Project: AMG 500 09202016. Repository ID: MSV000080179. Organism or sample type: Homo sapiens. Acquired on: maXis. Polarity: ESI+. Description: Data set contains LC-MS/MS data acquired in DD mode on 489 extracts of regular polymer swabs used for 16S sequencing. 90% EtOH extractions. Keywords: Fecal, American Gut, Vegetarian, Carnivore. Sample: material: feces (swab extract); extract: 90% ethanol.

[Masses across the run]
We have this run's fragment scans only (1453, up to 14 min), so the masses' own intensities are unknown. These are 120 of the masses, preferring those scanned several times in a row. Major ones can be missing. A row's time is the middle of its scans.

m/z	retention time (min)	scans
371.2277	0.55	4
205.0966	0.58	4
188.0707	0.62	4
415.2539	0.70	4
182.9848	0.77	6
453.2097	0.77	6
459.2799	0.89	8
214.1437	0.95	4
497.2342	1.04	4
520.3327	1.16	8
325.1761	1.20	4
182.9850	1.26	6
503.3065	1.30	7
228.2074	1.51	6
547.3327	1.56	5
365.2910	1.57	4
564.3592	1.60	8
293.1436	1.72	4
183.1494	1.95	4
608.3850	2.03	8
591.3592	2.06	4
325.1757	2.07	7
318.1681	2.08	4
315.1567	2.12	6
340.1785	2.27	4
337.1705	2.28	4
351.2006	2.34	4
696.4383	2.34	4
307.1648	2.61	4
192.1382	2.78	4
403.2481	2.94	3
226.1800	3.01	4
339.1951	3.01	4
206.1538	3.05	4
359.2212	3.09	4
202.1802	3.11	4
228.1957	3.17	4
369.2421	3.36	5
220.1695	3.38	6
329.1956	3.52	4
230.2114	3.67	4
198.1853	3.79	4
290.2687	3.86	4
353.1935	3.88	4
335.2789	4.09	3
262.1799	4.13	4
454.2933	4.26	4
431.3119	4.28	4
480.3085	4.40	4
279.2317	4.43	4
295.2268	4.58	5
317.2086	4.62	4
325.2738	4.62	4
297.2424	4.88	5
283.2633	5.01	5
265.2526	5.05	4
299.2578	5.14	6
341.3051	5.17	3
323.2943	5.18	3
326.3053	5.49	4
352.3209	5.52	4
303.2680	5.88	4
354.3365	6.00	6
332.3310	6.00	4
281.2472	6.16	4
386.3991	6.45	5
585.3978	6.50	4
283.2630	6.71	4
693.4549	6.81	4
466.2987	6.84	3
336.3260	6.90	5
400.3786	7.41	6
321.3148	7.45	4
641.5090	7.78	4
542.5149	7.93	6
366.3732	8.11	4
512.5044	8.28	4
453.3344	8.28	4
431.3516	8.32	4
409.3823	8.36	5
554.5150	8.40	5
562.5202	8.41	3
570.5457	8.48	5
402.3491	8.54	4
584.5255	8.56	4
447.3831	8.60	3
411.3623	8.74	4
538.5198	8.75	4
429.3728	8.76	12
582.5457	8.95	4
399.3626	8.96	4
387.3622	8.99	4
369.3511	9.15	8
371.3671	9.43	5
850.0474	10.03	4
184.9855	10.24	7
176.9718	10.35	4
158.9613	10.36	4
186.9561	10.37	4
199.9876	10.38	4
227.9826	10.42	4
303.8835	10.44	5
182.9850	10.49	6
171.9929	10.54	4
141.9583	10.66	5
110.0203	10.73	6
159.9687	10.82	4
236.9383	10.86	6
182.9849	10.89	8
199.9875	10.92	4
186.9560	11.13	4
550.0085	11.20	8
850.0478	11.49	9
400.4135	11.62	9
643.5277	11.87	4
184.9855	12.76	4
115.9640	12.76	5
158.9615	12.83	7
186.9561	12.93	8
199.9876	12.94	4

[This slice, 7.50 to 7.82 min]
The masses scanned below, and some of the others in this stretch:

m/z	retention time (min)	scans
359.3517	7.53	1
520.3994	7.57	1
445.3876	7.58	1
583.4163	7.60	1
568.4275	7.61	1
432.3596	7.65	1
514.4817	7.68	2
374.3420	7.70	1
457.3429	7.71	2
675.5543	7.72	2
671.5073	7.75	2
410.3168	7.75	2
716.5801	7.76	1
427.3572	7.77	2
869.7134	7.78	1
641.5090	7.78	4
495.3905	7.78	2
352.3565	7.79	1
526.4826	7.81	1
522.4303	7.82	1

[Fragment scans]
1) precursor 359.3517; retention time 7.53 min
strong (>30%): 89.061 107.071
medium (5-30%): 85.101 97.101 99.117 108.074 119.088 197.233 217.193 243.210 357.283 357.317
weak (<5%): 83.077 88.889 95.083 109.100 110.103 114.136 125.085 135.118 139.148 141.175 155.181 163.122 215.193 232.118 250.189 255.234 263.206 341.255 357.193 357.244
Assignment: Ion formula probably C22H47O3+. A better scan would help confirm this. (p = 0.76).
Candidates for C22H46O3 [M+H]+, with the chance of each:
  2-(2-octadecoxyethoxy)ethanol, CCCCCCCCCCCCCCCCCCOCCOCCO, p=0.11
  2-methoxy-3-octadecoxypropan-1-ol, CCCCCCCCCCCCCCCCCCOCC(CO)OC, p=0.10
  2-[2-(16-methylheptadecoxy)ethoxy]ethanol, CC(C)CCCCCCCCCCCCCCCOCCOCCO, p=0.06
  1-methoxy-3-octadecoxypropan-2-ol, CCCCCCCCCCCCCCCCCCOCC(O)COC, p=0.06
  something else, p=0.67
Annotated peaks:
  107.071: C4H11O3+
  99.117: C7H15+
  97.101: C7H13+
  85.101: C6H13+

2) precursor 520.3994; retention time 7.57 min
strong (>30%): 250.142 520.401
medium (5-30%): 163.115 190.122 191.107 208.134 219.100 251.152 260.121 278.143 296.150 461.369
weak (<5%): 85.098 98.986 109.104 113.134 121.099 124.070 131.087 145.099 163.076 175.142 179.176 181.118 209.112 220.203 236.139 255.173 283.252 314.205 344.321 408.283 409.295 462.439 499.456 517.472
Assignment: Ion formula probably C31H54NO5+.

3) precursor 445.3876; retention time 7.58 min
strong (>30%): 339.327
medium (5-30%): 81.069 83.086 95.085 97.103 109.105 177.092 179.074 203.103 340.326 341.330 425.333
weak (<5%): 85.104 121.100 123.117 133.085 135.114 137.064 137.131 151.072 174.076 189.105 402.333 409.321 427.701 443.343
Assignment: Ion formula probably C26H53O5+. (p = 0.59).
Candidates for C26H52O5 [M+H]+, with the chance of each:
  2-[2-(2-hydroxyethoxy)ethoxy]ethyl icosanoate, CCCCCCCCCCCCCCCCCCCC(=O)OCCOCCOCCO, p=0.15
  2-[2-(2-hydroxyethoxy)ethoxy]ethyl 2,2-dihexyloctanoate, CCCCCCC(CCCCCC)(CCCCCC)C(=O)OCCOCCOCCO, p=0.06
  something else, p=0.79
Annotated peaks:
  339.327: C22H43O2+
  123.117: C9H15+
  95.085: C7H11+
  83.086: C6H11+
  81.069: C6H9+

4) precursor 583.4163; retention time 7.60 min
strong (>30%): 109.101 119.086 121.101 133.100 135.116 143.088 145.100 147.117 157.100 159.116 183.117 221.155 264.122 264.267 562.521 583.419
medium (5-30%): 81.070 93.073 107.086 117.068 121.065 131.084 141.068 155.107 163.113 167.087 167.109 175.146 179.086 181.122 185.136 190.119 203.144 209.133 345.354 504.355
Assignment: By mass alone: 159.116 C12H15+, 155.107 C9H15O2+, 147.117 C11H15+, 145.100 C11H13+, 135.116 C10H15+, 121.101 C9H13+, 121.065 C8H9O+, 119.086 C9H11+, 109.101 C8H13+, 107.086 C8H11+, 81.070 C6H9+.

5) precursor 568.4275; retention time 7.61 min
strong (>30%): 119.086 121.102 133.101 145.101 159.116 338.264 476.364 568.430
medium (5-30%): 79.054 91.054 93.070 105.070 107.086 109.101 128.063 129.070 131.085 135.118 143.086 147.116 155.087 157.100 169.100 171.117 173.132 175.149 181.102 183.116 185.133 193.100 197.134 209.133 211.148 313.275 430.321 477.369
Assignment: By mass alone: 173.132 C13H17+, 171.117 C13H15+, 159.116 C12H15+, 145.101 C11H13+, 143.086 C11H11+, 133.101 C10H13+, 131.085 C10H11+, 129.070 C10H9+, 121.102 C9H13+, 119.086 C9H11+, 109.101 C8H13+, 107.086 C8H11+, 105.070 C8H9+, 93.070 C7H9+, 91.054 C7H7+, 79.054 C6H7+.

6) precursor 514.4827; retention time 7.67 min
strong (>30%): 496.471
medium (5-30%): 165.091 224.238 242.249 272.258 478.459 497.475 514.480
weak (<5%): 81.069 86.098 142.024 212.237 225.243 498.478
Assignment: A weak lead: Cer 31:0;O3, C31H63NO4, [M+H]+. (p = 0.63).
Annotated peaks:
  514.480: precursor
  496.471: C31H62NO3+ (loss of H2O)
  272.258: C16H34NO2+
  242.249: C15H32NO+
  224.238: C15H30N+
  212.237: C14H30N+
  165.091: C10H13O2+

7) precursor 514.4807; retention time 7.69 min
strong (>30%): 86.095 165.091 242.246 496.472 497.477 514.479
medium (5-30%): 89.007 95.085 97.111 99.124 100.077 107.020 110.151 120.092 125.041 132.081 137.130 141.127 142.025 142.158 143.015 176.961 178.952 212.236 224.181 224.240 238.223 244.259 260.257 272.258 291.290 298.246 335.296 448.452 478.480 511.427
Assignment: C31H64NO4+; most likely C31H63NO4 as [M+H]+. No structure assigned.

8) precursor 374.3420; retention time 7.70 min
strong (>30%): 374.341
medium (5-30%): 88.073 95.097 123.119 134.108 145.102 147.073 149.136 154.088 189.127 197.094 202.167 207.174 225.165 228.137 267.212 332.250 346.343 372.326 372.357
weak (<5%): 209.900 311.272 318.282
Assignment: Ion formula probably C25H44NO+.

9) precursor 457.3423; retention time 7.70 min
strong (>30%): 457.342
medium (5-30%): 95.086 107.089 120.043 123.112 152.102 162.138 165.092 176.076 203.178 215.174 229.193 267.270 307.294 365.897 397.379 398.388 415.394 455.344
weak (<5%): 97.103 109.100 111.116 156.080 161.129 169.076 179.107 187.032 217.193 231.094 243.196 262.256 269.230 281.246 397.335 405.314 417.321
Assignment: Ion formula probably C24H51NaO4P+. This ion alone may not settle the call.

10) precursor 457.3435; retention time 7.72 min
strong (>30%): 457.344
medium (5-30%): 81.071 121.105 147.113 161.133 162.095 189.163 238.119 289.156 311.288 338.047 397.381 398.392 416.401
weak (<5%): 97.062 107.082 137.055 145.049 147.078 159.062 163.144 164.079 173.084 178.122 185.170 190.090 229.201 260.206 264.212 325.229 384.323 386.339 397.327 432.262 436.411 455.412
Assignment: By mass alone: 163.144 C7H19N2O2+, 161.133 C12H17+, 147.113 C6H15N2O2+, 107.082 C3H11N2O2+.

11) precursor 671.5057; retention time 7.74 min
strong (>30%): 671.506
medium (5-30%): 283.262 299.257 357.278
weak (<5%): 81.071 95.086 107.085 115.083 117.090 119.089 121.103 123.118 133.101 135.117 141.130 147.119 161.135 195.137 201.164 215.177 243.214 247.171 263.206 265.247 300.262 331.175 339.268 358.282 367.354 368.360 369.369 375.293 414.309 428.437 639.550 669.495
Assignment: By mass alone: 133.101 C10H13+, 95.086 C7H11+.

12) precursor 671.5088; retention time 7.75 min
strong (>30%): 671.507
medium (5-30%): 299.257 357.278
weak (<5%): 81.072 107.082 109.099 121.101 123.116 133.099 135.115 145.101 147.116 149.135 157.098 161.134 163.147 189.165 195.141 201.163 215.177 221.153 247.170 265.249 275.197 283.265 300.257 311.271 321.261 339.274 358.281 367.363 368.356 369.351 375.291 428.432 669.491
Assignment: By mass alone: 123.116 C9H15+, 121.101 C9H13+.

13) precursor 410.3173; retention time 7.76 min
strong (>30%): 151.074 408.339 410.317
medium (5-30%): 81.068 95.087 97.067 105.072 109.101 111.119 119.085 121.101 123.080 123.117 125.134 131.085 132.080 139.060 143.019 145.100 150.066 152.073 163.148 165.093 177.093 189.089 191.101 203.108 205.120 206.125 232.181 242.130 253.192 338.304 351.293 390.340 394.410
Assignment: By mass alone: 163.148 C12H19+, 132.080 C9H10N+, 131.085 C10H11+, 123.117 C9H15+, 121.101 C9H13+, 109.101 C8H13+.

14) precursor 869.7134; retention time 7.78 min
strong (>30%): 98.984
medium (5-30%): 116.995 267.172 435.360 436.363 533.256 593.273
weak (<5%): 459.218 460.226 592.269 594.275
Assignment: C48H103O8P2+; most likely C24H51O4P as [2M+H]+. No structure assigned. This ion alone may not settle the call. (p = 0.74).
Annotated peaks:
  267.172: C12H28O4P+
  98.984: H4O4P+

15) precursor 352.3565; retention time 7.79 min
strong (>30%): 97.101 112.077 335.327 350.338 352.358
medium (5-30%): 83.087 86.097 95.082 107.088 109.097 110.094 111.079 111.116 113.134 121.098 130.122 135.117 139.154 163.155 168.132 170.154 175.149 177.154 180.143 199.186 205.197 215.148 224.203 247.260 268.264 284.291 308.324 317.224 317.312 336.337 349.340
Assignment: Ion formula probably C23H46NO+. A better scan would help confirm this.

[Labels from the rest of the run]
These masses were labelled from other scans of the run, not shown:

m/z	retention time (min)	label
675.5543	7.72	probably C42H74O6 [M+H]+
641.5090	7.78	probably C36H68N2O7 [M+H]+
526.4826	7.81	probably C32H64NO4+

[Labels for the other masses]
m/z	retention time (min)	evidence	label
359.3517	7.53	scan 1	tentatively C22H47O3+
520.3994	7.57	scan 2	tentatively C31H54NO5+
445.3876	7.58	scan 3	tentatively C26H53O5+
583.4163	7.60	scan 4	unassigned
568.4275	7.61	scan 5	unassigned
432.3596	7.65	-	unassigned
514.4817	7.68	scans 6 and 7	tentatively Cer 31:0;O3, C31H63NO4 [M+H]+
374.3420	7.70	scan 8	tentatively C25H44NO+
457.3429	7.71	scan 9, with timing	probably [M+Na]+ of the molecule that gives 869.7134 (C24H51O4P)
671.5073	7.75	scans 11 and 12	unassigned
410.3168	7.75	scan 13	unassigned
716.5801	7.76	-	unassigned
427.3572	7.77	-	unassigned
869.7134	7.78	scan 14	probably C24H51O4P [2M+H]+
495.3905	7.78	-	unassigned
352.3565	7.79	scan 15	tentatively C23H46NO+
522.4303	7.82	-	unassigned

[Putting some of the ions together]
- At 7.78 min, 2 masses probably come from one molecule, C24H51O4P: 869.7134 [2M+H]+ and 457.3429 [M+Na]+.